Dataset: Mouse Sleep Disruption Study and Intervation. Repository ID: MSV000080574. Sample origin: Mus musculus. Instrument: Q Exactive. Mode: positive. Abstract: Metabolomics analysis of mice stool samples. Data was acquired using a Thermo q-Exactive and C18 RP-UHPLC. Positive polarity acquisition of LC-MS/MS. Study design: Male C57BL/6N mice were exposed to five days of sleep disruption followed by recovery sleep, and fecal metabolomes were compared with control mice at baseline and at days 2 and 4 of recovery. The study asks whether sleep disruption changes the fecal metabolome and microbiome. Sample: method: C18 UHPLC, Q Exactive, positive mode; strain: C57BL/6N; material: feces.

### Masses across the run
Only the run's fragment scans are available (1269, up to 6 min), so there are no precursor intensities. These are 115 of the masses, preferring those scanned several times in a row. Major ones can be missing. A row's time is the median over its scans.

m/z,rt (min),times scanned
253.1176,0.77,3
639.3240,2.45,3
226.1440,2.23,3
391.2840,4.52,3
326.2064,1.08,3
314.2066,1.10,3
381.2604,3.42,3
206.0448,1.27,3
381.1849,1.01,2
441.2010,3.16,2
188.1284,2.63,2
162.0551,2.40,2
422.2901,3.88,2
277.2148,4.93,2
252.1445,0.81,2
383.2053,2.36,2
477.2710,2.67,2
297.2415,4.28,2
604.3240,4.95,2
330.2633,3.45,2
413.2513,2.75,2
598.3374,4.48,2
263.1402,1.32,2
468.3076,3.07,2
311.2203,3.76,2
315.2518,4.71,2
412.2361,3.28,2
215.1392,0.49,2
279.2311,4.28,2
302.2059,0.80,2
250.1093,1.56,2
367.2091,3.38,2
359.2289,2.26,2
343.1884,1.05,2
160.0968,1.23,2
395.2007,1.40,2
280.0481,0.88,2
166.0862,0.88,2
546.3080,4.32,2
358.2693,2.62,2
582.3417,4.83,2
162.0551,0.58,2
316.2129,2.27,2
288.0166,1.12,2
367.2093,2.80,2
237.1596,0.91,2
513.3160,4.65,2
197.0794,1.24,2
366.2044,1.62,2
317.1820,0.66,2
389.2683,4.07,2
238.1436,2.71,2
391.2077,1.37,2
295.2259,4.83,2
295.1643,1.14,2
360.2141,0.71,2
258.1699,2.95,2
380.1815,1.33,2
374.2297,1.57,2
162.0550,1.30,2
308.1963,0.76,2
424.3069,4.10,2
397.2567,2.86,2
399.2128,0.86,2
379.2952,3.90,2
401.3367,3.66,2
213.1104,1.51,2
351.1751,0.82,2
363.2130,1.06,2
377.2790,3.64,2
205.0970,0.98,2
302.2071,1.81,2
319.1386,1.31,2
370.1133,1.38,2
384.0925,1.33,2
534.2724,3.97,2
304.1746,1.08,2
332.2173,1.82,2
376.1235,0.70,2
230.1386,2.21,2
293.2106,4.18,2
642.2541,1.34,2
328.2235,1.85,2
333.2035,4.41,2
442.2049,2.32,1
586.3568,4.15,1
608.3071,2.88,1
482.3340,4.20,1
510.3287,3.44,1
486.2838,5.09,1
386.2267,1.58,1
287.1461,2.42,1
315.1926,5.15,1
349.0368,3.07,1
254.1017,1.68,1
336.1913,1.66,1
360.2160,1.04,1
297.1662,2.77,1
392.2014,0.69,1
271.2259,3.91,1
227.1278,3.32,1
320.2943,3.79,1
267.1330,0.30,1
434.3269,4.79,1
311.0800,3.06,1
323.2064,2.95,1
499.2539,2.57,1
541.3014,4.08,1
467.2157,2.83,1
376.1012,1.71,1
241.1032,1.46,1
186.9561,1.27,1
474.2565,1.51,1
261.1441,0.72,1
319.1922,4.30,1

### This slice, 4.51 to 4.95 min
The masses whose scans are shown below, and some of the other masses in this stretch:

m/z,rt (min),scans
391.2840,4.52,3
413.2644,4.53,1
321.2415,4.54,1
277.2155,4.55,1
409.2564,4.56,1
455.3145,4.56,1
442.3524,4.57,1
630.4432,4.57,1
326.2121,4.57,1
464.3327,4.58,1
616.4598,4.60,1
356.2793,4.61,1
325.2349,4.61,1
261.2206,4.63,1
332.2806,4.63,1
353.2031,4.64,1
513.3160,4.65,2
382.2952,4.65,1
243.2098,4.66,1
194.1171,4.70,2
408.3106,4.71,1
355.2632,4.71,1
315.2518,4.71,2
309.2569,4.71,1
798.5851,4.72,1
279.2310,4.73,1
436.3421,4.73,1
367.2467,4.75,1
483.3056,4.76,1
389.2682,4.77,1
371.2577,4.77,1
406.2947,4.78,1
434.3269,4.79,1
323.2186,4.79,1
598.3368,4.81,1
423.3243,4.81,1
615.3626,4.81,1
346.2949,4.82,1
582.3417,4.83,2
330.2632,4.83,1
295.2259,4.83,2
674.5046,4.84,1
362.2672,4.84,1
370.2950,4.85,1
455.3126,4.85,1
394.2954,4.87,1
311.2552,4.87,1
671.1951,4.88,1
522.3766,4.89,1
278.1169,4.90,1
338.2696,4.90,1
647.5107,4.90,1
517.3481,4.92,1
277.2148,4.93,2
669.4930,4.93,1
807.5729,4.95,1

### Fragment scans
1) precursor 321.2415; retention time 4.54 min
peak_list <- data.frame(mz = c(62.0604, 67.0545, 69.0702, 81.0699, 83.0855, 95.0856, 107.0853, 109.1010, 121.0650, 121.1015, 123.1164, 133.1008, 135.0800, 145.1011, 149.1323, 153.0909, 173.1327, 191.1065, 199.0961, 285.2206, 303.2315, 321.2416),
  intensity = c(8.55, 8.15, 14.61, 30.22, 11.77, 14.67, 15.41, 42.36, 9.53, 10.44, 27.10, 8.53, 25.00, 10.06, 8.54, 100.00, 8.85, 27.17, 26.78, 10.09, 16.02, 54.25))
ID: The ion is C20H33O3+. (p = 1.00).
Annotated peaks:
- m/z 321.2416 precursor
- m/z 303.2315 C20H31O2+ (H2O lost)
- m/z 285.2206 C20H29O+ (2 H2O lost)
- m/z 191.1065 C12H15O2+ (C8H18O lost)
- m/z 173.1327 C13H17+ (C7H16O3 lost)
- m/z 153.0909 C9H13O2+ (C11H20O lost)
- m/z 149.1323 C11H17+ (C9H16O3 lost)
- m/z 145.1011 C11H13+ (C9H20O3 lost)
- m/z 135.0800 C9H11O+ (C11H22O2 lost)
- m/z 133.1008 C10H13+ (C10H20O3 lost)
- m/z 123.1164 C9H15+ (C11H18O3 lost)
- m/z 121.1015 C9H13+
- m/z 121.0650 C8H9O+
- m/z 109.1010 C8H13+
- m/z 107.0853 C8H11+
- m/z 95.0856 C7H11+
- m/z 83.0855 C6H11+
- m/z 81.0699 C6H9+
- m/z 69.0702 C5H9+
- m/z 67.0545 C5H7+

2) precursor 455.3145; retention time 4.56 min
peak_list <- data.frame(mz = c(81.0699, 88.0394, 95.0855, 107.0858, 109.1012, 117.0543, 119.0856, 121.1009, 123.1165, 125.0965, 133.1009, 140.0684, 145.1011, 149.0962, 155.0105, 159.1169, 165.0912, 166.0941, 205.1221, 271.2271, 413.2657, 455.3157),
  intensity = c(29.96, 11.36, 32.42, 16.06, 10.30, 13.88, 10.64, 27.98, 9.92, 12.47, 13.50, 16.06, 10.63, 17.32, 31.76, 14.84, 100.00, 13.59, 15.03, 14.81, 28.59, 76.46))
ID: Ion formula probably C29H43O4+. Another ion of the same compound would help confirm this. (p = 0.67).
Annotated peaks:
- m/z 455.3157 precursor
- m/z 413.2657 C26H37O4+ (C3H6 lost)
- m/z 271.2271 C16H31O3+ (C13H12O lost)
- m/z 205.1221 C13H17O2+
- m/z 165.0912 C10H13O2+
- m/z 159.1169 C12H15+
- m/z 149.0962 C10H13O+
- m/z 145.1011 C11H13+
- m/z 133.1009 C10H13+
- m/z 125.0965 C8H13O+
- m/z 123.1165 C9H15+
- m/z 121.1009 C9H13+
- m/z 119.0856 C9H11+
- m/z 117.0543 C5H9O3+
- m/z 109.1012 C8H13+
- m/z 107.0858 C8H11+
- m/z 95.0855 C7H11+
- m/z 81.0699 C6H9+

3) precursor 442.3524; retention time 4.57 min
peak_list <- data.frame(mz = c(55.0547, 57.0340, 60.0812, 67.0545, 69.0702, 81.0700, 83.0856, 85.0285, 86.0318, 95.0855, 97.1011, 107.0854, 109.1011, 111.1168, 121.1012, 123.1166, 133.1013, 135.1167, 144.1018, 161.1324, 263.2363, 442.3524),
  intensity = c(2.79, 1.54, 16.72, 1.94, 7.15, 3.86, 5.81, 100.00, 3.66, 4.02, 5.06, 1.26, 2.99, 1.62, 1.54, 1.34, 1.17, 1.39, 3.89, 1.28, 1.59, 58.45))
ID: acylcarnitine; CAR 18:1;O; C25H47NO5; [M+H]+.
Annotated peaks:
- m/z 442.3524 precursor
- m/z 97.1011 C7H13+
- m/z 95.0855 C7H11+
- m/z 85.0285 C4H5O2+
- m/z 83.0856 C6H11+
- m/z 69.0702 C5H9+
- m/z 60.0812 C3H10N+

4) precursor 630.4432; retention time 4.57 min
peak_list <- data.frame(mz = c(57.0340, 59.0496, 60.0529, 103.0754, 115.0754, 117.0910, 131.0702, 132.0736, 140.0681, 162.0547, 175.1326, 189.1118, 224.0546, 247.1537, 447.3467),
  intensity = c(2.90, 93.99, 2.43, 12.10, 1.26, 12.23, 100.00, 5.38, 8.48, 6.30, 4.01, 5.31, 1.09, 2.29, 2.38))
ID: Likely formula C30H60O12 ([M+NH4]+, ion C30H64NO12+). (p = 0.95).
Ranked candidates for C30H60O12 [M+NH4]+:
- CC(O)COC(C)COC(C)COC(C)COC(C)COC(C)COC(C)COC(C)COC(C)COC(C)C(=O)O (in silico): 11%
- CC(O)COC(C)COC(C)COC(C)COC(C)COC(C)COC(C)COC(C)COC(C)COCCC(=O)O: 4%
- something else: 85%
Annotated peaks:
- m/z 189.1118 C9H17O4+
- m/z 175.1326 C9H19O3+
- m/z 162.0547 C9H8NO2+
- m/z 131.0702 C6H11O3+
- m/z 117.0910 C6H13O2+
- m/z 103.0754 C5H11O2+
- m/z 59.0496 C3H7O+

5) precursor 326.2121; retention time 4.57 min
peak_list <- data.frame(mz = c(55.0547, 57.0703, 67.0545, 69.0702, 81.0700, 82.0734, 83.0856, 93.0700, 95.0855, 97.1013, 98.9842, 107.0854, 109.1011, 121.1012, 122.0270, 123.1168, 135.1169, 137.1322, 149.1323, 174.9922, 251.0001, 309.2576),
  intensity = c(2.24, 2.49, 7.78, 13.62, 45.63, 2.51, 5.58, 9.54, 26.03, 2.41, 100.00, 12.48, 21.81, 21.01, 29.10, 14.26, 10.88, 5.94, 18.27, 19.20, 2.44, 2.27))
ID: The ion is C18H32NO2S+. (p = 1.00). Class: Prenol lipids.
Annotated peaks:
- m/z 149.1323 C11H17+ (C7H15NO2S lost)
- m/z 137.1322 C10H17+ (C8H15NO2S lost)
- m/z 135.1169 C10H15+ (C8H17NO2S lost)
- m/z 123.1168 C9H15+
- m/z 122.0270 C3H8NO2S+
- m/z 121.1012 C9H13+
- m/z 109.1011 C8H13+
- m/z 107.0854 C8H11+
- m/z 95.0855 C7H11+
- m/z 93.0700 C7H9+
- m/z 83.0856 C6H11+
- m/z 81.0700 C6H9+
- m/z 69.0702 C5H9+
- m/z 67.0545 C5H7+

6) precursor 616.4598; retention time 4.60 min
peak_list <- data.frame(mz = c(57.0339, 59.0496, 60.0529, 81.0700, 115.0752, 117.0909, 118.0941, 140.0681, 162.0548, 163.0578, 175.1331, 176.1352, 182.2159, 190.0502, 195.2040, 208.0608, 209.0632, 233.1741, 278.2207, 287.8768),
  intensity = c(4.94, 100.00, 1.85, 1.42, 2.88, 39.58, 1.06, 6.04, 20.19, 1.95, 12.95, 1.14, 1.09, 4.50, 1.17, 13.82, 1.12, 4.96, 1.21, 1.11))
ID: The ion is C30H66NO11+. (p = 0.97). Class: Organooxygen compounds.
Annotated peaks:
- m/z 233.1741 C12H25O4+
- m/z 208.0608 C10H10NO4+
- m/z 190.0502 C10H8NO3+
- m/z 175.1331 C9H19O3+
- m/z 162.0548 C9H8NO2+
- m/z 117.0909 C6H13O2+
- m/z 59.0496 C3H7O+
- m/z 57.0339 C3H5O+

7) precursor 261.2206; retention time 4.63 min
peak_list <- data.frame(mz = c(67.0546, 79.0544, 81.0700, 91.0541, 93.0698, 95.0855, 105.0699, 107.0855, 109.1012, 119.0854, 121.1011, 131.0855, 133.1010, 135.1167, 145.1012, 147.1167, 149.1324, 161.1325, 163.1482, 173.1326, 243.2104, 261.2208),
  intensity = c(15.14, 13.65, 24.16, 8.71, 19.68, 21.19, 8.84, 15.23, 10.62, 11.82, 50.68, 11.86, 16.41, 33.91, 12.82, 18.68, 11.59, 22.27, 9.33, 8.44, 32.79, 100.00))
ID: The ion is C18H29O+. (p = 1.00).
Annotated peaks:
- m/z 261.2208 precursor
- m/z 243.2104 C18H27+ (H2O lost)
- m/z 173.1326 C13H17+ (C5H12O lost)
- m/z 163.1482 C12H19+ (C6H10O lost)
- m/z 161.1325 C12H17+ (C6H12O lost)
- m/z 149.1324 C11H17+ (C7H12O lost)
- m/z 147.1167 C11H15+ (C7H14O lost)
- m/z 145.1012 C11H13+ (C7H16O lost)
- m/z 135.1167 C10H15+ (C8H14O lost)
- m/z 133.1010 C10H13+ (C8H16O lost)
- m/z 131.0855 C10H11+ (C8H18O lost)
- m/z 121.1011 C9H13+ (C9H16O lost)
- m/z 119.0854 C9H11+ (C9H18O lost)
- m/z 109.1012 C8H13+ (C10H16O lost)
- m/z 107.0855 C8H11+ (C10H18O lost)
- m/z 105.0699 C8H9+ (C10H20O lost)
- m/z 95.0855 C7H11+ (C11H18O lost)
- m/z 93.0698 C7H9+ (C11H20O lost)
- m/z 91.0541 C7H7+ (C11H22O lost)
- m/z 81.0700 C6H9+ (C12H20O lost)
- m/z 79.0544 C6H7+ (C12H22O lost)
- m/z 67.0546 C5H7+ (C13H22O lost)

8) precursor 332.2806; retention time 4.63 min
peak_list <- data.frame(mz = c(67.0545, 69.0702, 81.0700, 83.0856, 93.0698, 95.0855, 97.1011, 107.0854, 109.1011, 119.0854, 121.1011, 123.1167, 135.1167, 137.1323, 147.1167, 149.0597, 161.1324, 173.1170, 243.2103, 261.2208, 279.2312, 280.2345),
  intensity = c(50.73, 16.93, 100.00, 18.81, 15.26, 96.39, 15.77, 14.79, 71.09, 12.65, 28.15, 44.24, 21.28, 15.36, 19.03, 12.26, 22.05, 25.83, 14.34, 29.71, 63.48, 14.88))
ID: Likely formula C18H34O4 ([M+NH4]+, ion C18H38NO4+). (p = 0.98).
Annotated peaks:
- m/z 279.2312 C18H31O2+ (2 H2O + NH3 lost)
- m/z 261.2208 C18H29O+
- m/z 243.2103 C18H27+
- m/z 173.1170 C9H17O3+ (C9H21NO lost)
- m/z 161.1324 C12H17+
- m/z 147.1167 C11H15+
- m/z 137.1323 C10H17+
- m/z 135.1167 C10H15+
- m/z 123.1167 C9H15+
- m/z 121.1011 C9H13+
- m/z 119.0854 C9H11+
- m/z 109.1011 C8H13+
- m/z 107.0854 C8H11+
- m/z 97.1011 C7H13+
- m/z 95.0855 C7H11+
- m/z 93.0698 C7H9+
- m/z 83.0856 C6H11+
- m/z 81.0700 C6H9+
- m/z 69.0702 C5H9+
- m/z 67.0545 C5H7+

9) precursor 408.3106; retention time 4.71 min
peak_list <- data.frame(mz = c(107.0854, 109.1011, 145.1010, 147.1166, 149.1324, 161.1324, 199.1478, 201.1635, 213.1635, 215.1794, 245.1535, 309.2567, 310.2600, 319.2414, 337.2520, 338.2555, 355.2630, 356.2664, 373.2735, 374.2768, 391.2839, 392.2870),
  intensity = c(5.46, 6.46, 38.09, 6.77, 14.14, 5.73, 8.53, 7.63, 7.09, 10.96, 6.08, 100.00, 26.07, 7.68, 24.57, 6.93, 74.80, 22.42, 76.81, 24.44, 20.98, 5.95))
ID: [M+NH4]+ of C24H38O4. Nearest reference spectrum 12-Ketolithocholic acid, C12CCC3C(CC(=O)C4(C)C(C(C)CCC(=O)O)CCC34)C1(C)CCC(O)C2; the fit is partial, so an isomer is as likely. Class: Steroids and steroid derivatives.
Annotated peaks:
- m/z 391.2839 C24H39O4+ (NH3 lost)
- m/z 373.2735 C24H37O3+ (H2O + NH3 lost)
- m/z 355.2630 C24H35O2+ (2 H2O + NH3 lost)
- m/z 337.2520 C24H33O+
- m/z 309.2567 C23H33+
- m/z 215.1794 C16H23+ (C8H19NO4 lost)
- m/z 213.1635 C16H21+
- m/z 201.1635 C15H21+
- m/z 199.1478 C15H19+
- m/z 161.1324 C12H17+
- m/z 149.1324 C11H17+
- m/z 147.1166 C11H15+
- m/z 145.1010 C11H13+
- m/z 109.1011 C8H13+
- m/z 107.0854 C8H11+

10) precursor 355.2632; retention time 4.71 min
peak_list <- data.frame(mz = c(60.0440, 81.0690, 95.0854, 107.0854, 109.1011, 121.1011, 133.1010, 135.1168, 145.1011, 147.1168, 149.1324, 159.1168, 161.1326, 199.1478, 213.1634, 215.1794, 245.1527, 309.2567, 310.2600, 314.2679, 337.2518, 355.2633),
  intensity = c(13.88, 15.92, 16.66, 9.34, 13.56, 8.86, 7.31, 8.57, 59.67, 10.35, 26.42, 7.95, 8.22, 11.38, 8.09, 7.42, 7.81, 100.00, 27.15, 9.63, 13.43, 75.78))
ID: Appears at about the same time as scan 9, and the two masses fit one molecule, C24H38O4, as [M+NH4]+ there and [M+H-2H2O]+ here. So this ion is probably C24H35O2+.
Annotated peaks:
- m/z 355.2633 precursor
- m/z 337.2518 C24H33O+ (H2O lost)
- m/z 309.2567 C23H33+ (CH2O2 lost)
- m/z 245.1527 C16H21O2+ (C8H14 lost)
- m/z 215.1794 C16H23+ (C8H12O2 lost)
- m/z 213.1634 C16H21+ (C8H14O2 lost)
- m/z 199.1478 C15H19+ (C9H16O2 lost)
- m/z 161.1326 C12H17+ (C12H18O2 lost)
- m/z 159.1168 C12H15+ (C12H20O2 lost)
- m/z 149.1324 C11H17+
- m/z 147.1168 C11H15+
- m/z 145.1011 C11H13+
- m/z 135.1168 C10H15+
- m/z 133.1010 C10H13+
- m/z 121.1011 C9H13+
- m/z 109.1011 C8H13+
- m/z 107.0854 C8H11+
- m/z 95.0854 C7H11+
- m/z 81.0690 C6H9+

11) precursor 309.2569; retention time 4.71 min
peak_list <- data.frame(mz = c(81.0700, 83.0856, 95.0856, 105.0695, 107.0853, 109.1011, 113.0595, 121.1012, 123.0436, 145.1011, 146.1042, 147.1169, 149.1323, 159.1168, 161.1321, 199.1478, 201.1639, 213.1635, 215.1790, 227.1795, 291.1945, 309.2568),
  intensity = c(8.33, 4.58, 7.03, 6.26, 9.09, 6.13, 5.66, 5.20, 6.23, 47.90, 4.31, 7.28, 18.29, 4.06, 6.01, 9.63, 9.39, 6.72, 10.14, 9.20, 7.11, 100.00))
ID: The ion is C23H33+. Possibly formed in the source. (p = 0.97).
Annotated peaks:
- m/z 309.2568 precursor
- m/z 227.1795 C17H23+ (C6H10 lost)
- m/z 215.1790 C16H23+ (C7H10 lost)
- m/z 213.1635 C16H21+ (C7H12 lost)
- m/z 201.1639 C15H21+ (C8H12 lost)
- m/z 199.1478 C15H19+ (C8H14 lost)
- m/z 161.1321 C12H17+ (C11H16 lost)
- m/z 159.1168 C12H15+ (C11H18 lost)
- m/z 149.1323 C11H17+ (C12H16 lost)
- m/z 147.1169 C11H15+ (C12H18 lost)
- m/z 145.1011 C11H13+ (C12H20 lost)
- m/z 121.1012 C9H13+ (C14H20 lost)
- m/z 109.1011 C8H13+
- m/z 107.0853 C8H11+
- m/z 105.0695 C8H9+
- m/z 95.0856 C7H11+
- m/z 83.0856 C6H11+
- m/z 81.0700 C6H9+

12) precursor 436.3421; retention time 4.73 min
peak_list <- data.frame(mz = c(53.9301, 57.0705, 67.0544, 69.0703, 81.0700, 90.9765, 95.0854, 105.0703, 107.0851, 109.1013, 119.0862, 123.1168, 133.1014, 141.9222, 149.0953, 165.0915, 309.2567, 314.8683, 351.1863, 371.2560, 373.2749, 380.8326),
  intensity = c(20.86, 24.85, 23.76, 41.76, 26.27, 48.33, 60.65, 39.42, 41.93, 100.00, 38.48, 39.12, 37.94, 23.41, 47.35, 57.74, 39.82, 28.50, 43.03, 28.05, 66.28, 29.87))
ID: The ion is C26H46NO4+. (p = 0.97). Class: Steroids and steroid derivatives.
Annotated peaks:
- m/z 373.2749 C24H37O3+
- m/z 309.2567 C23H33+
- m/z 165.0915 C10H13O2+
- m/z 149.0953 C10H13O+
- m/z 133.1014 C10H13+
- m/z 123.1168 C9H15+
- m/z 119.0862 C9H11+
- m/z 109.1013 C8H13+
- m/z 107.0851 C8H11+
- m/z 105.0703 C8H9+
- m/z 95.0854 C7H11+
- m/z 81.0700 C6H9+
- m/z 69.0703 C5H9+
- m/z 67.0544 C5H7+
- m/z 57.0705 C4H9+

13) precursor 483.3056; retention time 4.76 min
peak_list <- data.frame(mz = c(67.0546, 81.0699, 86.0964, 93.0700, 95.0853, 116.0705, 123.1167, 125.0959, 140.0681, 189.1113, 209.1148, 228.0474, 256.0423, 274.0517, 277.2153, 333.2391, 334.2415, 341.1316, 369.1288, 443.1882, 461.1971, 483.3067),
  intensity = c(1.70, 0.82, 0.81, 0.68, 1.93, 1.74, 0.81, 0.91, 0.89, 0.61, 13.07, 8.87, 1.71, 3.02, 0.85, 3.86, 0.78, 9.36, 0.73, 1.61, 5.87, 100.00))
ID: Likely formula C28H44O5 ([M+Na]+, ion C28H44NaO5+).

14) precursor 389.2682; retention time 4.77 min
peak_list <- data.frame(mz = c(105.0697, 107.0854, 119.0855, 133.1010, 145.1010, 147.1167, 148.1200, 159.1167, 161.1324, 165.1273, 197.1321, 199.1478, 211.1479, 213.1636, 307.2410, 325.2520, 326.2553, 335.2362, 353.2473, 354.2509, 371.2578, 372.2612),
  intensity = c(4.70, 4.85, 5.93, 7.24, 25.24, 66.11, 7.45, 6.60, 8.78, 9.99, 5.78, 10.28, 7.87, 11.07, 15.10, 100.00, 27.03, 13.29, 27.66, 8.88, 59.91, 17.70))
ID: The ion is C24H37O4+. (p = 1.00). Class: Steroids and steroid derivatives.
Annotated peaks:
- m/z 371.2578 C24H35O3+ (H2O lost)
- m/z 353.2473 C24H33O2+ (2 H2O lost)
- m/z 335.2362 C24H31O+ (3 H2O lost)
- m/z 325.2520 C23H33O+ (CH2O2 + H2O lost)
- m/z 307.2410 C23H31+
- m/z 213.1636 C16H21+ (C8H16O4 lost)
- m/z 211.1479 C16H19+ (C8H18O4 lost)
- m/z 199.1478 C15H19+ (C9H18O4 lost)
- m/z 197.1321 C15H17+ (C9H20O4 lost)
- m/z 165.1273 C11H17O+
- m/z 161.1324 C12H17+
- m/z 159.1167 C12H15+
- m/z 147.1167 C11H15+
- m/z 145.1010 C11H13+
- m/z 133.1010 C10H13+
- m/z 119.0855 C9H11+
- m/z 107.0854 C8H11+
- m/z 105.0697 C8H9+

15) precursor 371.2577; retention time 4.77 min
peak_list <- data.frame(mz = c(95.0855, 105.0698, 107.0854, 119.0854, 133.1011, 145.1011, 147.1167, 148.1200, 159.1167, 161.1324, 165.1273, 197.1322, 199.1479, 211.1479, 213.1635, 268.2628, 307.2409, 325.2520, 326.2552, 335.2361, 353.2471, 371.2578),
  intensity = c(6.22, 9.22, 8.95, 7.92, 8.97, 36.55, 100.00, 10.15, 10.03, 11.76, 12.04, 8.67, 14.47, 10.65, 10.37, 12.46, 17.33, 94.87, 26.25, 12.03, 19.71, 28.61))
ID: The ion is C24H35O3+. (p = 1.00). Class: Steroids and steroid derivatives.
Annotated peaks:
- m/z 371.2578 precursor
- m/z 353.2471 C24H33O2+ (H2O lost)
- m/z 335.2361 C24H31O+ (2 H2O lost)
- m/z 325.2520 C23H33O+ (CH2O2 lost)
- m/z 307.2409 C23H31+ (CH2O2 + H2O lost)
- m/z 213.1635 C16H21+ (C8H14O3 lost)
- m/z 211.1479 C16H19+ (C8H16O3 lost)
- m/z 199.1479 C15H19+ (C9H16O3 lost)
- m/z 197.1322 C15H17+ (C9H18O3 lost)
- m/z 165.1273 C11H17O+
- m/z 161.1324 C12H17+
- m/z 159.1167 C12H15+
- m/z 147.1167 C11H15+
- m/z 145.1011 C11H13+
- m/z 133.1011 C10H13+
- m/z 119.0854 C9H11+
- m/z 107.0854 C8H11+
- m/z 105.0698 C8H9+
- m/z 95.0855 C7H11+

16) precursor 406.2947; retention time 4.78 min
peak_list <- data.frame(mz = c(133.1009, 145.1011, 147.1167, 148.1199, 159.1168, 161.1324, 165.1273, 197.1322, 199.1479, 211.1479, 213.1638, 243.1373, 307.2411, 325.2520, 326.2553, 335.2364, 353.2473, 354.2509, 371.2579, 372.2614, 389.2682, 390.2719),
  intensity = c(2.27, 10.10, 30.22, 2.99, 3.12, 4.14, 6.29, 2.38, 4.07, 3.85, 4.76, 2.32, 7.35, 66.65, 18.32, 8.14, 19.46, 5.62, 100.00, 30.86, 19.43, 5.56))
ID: Likely formula C24H36O4 ([M+NH4]+, ion C24H40NO4+). (p = 0.98). Class: Steroids and steroid derivatives.
Ranked candidates for C24H36O4 [M+NH4]+:
- 3,12-Diketocholanic acid, CC(CCC(=O)O)C1CCC2C3CCC4CC(=O)CCC4(C)C3CC(=O)C12C: 45%
- 3,7-Diketocholanic acid, CC(CCC(=O)O)C1CCC2C3C(=O)CC4CC(=O)CCC4(C)C3CCC12C: 7%
- something else: 48%
Annotated peaks:
- m/z 389.2682 C24H37O4+ (NH3 lost)
- m/z 371.2579 C24H35O3+ (H2O + NH3 lost)
- m/z 353.2473 C24H33O2+ (2 H2O + NH3 lost)
- m/z 335.2364 C24H31O+
- m/z 325.2520 C23H33O+
- m/z 307.2411 C23H31+
- m/z 213.1638 C16H21+ (C8H19NO4 lost)
- m/z 199.1479 C15H19+
- m/z 165.1273 C11H17O+
- m/z 161.1324 C12H17+
- m/z 147.1167 C11H15+
- m/z 145.1011 C11H13+

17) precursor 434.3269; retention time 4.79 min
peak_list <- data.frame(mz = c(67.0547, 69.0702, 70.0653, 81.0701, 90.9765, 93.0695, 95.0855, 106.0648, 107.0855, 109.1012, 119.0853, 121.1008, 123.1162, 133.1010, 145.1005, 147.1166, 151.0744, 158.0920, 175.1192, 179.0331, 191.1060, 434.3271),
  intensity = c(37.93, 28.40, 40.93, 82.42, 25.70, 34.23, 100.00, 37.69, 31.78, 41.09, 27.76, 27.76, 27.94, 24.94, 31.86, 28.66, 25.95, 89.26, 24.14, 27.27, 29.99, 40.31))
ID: The ion is C26H44NO4+. (p = 0.93).
Annotated peaks:
- m/z 434.3271 precursor
- m/z 191.1060 C12H15O2+
- m/z 179.0331 C9H7O4+
- m/z 151.0744 C9H11O2+
- m/z 147.1166 C11H15+
- m/z 145.1005 C11H13+
- m/z 133.1010 C10H13+
- m/z 123.1162 C9H15+
- m/z 121.1008 C9H13+
- m/z 119.0853 C9H11+
- m/z 109.1012 C8H13+
- m/z 107.0855 C8H11+
- m/z 106.0648 C7H8N+
- m/z 95.0855 C7H11+
- m/z 93.0695 C7H9+
- m/z 81.0701 C6H9+
- m/z 70.0653 C4H8N+
- m/z 69.0702 C5H9+
- m/z 67.0547 C5H7+

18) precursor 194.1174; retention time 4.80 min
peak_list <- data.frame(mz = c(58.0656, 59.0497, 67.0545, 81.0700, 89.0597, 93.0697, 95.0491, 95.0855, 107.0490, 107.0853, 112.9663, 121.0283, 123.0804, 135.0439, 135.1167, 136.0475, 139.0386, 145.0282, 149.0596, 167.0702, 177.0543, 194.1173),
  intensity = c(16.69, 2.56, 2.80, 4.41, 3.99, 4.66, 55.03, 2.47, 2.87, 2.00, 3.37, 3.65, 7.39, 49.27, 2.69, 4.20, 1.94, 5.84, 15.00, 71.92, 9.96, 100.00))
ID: The ion is C11H16NO2+. (p = 0.97).
Annotated peaks:
- m/z 194.1173 precursor
- m/z 149.0596 C9H9O2+ (C2H7N lost)
- m/z 135.0439 C8H7O2+ (C3H9N lost)
- m/z 123.0804 C8H11O+ (C3H5NO lost)
- m/z 121.0283 C7H5O2+ (C4H11N lost)
- m/z 95.0491 C6H7O+ (C5H9NO lost)
- m/z 93.0697 C7H9+ (C4H7NO2 lost)
- m/z 81.0700 C6H9+ (C5H7NO2 lost)
- m/z 58.0656 C3H8N+ (C8H8O2 lost)

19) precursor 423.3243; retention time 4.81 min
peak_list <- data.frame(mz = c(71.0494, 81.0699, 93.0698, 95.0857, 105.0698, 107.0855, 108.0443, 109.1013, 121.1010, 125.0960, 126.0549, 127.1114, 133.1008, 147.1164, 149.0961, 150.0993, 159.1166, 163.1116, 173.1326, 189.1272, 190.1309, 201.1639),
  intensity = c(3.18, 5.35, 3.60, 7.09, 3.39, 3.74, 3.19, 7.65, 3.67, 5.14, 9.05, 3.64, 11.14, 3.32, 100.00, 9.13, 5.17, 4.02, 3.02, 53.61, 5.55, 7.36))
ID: The ion is C29H43O2+. (p = 0.99). Class: Prenol lipids.
Annotated peaks:
- m/z 201.1639 C15H21+
- m/z 189.1272 C13H17O+
- m/z 163.1116 C11H15O+
- m/z 159.1166 C12H15+
- m/z 149.0961 C10H13O+
- m/z 133.1008 C10H13+
- m/z 125.0960 C8H13O+
- m/z 109.1013 C8H13+
- m/z 95.0857 C7H11+
- m/z 81.0699 C6H9+

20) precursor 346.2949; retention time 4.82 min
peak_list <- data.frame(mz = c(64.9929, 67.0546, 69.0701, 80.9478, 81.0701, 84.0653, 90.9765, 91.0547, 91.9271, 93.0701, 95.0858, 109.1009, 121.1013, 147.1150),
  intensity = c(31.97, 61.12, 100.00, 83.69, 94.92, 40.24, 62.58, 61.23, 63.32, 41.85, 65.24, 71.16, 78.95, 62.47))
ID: Ion formula probably C19H40NO4+. (p = 0.55).
Annotated peaks:
- m/z 121.1013 C9H13+
- m/z 109.1009 C8H13+
- m/z 95.0858 C7H11+
- m/z 93.0701 C7H9+
- m/z 91.0547 C7H7+
- m/z 81.0701 C6H9+
- m/z 69.0701 C5H9+
- m/z 67.0546 C5H7+

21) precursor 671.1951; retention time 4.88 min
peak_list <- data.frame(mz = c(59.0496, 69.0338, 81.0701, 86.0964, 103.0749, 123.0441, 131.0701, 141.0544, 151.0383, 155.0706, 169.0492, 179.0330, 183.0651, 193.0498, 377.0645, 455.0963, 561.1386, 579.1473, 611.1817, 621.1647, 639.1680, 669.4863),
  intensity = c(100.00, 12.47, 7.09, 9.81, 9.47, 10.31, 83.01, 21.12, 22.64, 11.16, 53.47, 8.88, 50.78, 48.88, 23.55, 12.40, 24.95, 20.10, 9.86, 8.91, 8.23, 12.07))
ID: Ion formula probably C33H35O15+. (p = 0.56).
Annotated peaks:
- m/z 639.1680 C32H31O14+ (CH4O lost)
- m/z 579.1473 C30H27O12+ (C3H8O3 lost)
- m/z 561.1386 C30H25O11+
- m/z 455.0963 C23H19O10+
- m/z 377.0645 C21H13O7+
- m/z 193.0498 C10H9O4+
- m/z 183.0651 C9H11O4+
- m/z 179.0330 C9H7O4+
- m/z 169.0492 C8H9O4+
- m/z 155.0706 C8H11O3+
- m/z 151.0383 C8H7O3+
- m/z 141.0544 C7H9O3+
- m/z 131.0701 C6H11O3+
- m/z 123.0441 C7H7O2+
- m/z 103.0749 C5H11O2+
- m/z 81.0701 C6H9+
- m/z 69.0338 C4H5O+
- m/z 59.0496 C3H7O+

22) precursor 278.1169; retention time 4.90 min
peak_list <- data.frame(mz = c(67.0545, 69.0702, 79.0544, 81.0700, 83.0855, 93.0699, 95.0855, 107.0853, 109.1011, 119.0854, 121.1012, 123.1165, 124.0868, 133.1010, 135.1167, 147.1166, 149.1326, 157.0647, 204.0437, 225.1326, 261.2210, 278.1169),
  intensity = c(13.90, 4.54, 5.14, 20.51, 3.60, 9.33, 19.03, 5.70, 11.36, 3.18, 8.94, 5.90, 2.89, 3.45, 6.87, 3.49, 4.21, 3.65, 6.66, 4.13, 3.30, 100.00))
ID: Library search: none. Candidate ion formulas, none certain: C18H16NO2+, score 0.72. Top candidate: [M+H]+ of C18H15NO2. If C18H16NO2+: fragments: 157.0647 C11H9O+, 119.0854 C9H11+, 107.0853 C8H11+, 93.0699 C7H9+, 81.0700 C6H9+, 79.0544 C6H7+, 69.0702 C5H9+, 67.0545 C5H7+.

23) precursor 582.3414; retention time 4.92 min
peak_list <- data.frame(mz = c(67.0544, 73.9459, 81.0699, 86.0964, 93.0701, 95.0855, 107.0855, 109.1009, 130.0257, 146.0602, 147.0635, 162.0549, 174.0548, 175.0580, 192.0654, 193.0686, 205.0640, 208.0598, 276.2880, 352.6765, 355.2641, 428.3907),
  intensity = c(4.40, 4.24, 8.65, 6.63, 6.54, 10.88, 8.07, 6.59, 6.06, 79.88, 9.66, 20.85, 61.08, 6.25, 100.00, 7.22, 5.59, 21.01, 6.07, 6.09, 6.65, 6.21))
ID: Ion formula probably C34H48NO7+. (p = 0.51).
Annotated peaks:
- m/z 355.2641 C24H35O2+
- m/z 208.0598 C10H10NO4+
- m/z 205.0640 C15H9O+
- m/z 192.0654 C10H10NO3+
- m/z 174.0548 C10H8NO2+
- m/z 162.0549 C9H8NO2+
- m/z 146.0602 C9H8NO+
- m/z 109.1009 C8H13+
- m/z 107.0855 C8H11+
- m/z 95.0855 C7H11+
- m/z 93.0701 C7H9+
- m/z 86.0964 C5H12N+
- m/z 81.0699 C6H9+
- m/z 67.0544 C5H7+

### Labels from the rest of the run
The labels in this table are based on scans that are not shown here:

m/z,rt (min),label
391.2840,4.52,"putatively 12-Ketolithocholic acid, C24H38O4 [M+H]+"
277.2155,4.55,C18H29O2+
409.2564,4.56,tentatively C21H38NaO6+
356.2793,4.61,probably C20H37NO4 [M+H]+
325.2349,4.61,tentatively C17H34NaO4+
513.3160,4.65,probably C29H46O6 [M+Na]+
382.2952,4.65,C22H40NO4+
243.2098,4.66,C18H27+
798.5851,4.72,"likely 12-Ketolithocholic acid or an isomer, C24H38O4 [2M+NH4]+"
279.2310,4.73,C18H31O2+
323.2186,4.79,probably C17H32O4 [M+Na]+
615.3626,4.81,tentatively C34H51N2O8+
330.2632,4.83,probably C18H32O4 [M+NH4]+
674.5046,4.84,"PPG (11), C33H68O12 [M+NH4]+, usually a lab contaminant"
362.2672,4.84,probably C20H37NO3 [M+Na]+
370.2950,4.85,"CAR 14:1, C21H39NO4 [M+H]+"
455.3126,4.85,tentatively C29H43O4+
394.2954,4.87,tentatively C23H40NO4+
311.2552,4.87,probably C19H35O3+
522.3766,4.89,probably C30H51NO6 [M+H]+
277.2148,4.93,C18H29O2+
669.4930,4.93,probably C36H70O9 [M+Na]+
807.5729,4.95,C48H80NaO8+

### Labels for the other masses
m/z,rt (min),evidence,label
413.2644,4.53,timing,probably [M+Na]+ of the molecule that gives 391.2840 (putatively 12-Ketolithocholic acid)
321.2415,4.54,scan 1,C20H33O3+
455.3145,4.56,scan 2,tentatively C29H43O4+
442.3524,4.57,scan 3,"CAR 18:1;O, C25H47NO5 [M+H]+"
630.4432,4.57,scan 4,probably C30H60O12 [M+NH4]+
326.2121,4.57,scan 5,C18H32NO2S+
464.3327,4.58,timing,probably [M+Na]+ of the molecule that gives 442.3524 (CAR 18:1;O)
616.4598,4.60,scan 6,C30H66NO11+
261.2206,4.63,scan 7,C18H29O+
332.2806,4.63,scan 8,probably C18H34O4 [M+NH4]+
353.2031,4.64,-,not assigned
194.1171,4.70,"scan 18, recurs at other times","C11H16NO2+ (perhaps background, or a peak's tail)"
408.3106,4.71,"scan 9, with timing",probably [M+NH4]+ of the molecule that gives 798.5851 (likely 12-Ketolithocholic acid or an isomer)
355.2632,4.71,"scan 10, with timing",probably [M+H-2H2O]+ of the molecule that gives 798.5851 (likely 12-Ketolithocholic acid or an isomer)
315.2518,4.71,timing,probably [M+H]+ of the molecule that gives 332.2806 (C18H34O4)
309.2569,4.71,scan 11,probably C23H33+
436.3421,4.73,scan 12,C26H46NO4+
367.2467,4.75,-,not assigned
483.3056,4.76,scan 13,probably C28H44O5 [M+Na]+
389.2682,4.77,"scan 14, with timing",probably [M+H]+ of the molecule that gives 406.2947 (C24H36O4)
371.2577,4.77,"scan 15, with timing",probably [M+H-H2O]+ of the molecule that gives 406.2947 (C24H36O4)
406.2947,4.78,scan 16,probably C24H36O4 [M+NH4]+
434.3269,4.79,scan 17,C26H44NO4+
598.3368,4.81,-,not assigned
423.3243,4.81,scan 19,C29H43O2+
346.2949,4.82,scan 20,tentatively C19H40NO4+
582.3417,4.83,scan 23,tentatively C34H48NO7+
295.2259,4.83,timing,probably [M+H-H2O]+ of the molecule that gives 330.2632 (C18H32O4)
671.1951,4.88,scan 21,tentatively C33H35O15+
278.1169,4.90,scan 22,not assigned
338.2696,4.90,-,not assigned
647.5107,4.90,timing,probably [M+H]+ of the molecule that gives 669.4930 (C36H70O9)
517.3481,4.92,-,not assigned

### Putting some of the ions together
- At 4.52 min, 2 masses probably come from one molecule, putatively 12-Ketolithocholic acid (C24H38O4): 391.2840 [M+H]+ and 413.2644 [M+Na]+.
- At 4.57 min, 2 masses probably come from one molecule, CAR 18:1;O (C25H47NO5): 442.3524 [M+H]+ and 464.3327 [M+Na]+.
- At 4.63 min, 2 masses probably come from one molecule, C18H34O4: 332.2806 [M+NH4]+ and 315.2518 [M+H]+.
- At 4.72 min, 3 masses probably come from one molecule, likely 12-Ketolithocholic acid or an isomer (C24H38O4): 798.5851 [2M+NH4]+, 408.3106 [M+NH4]+ and 355.2632 [M+H-2H2O]+.
- At 4.78 min, 3 masses probably come from one molecule, C24H36O4: 406.2947 [M+NH4]+, 389.2682 [M+H]+ and 371.2577 [M+H-H2O]+.
- At 4.83 min, 2 masses probably come from one molecule, C18H32O4: 330.2632 [M+NH4]+ and 295.2259 [M+H-H2O]+.
- At 4.93 min, 2 masses probably come from one molecule, C36H70O9: 669.4930 [M+Na]+ and 647.5107 [M+H]+.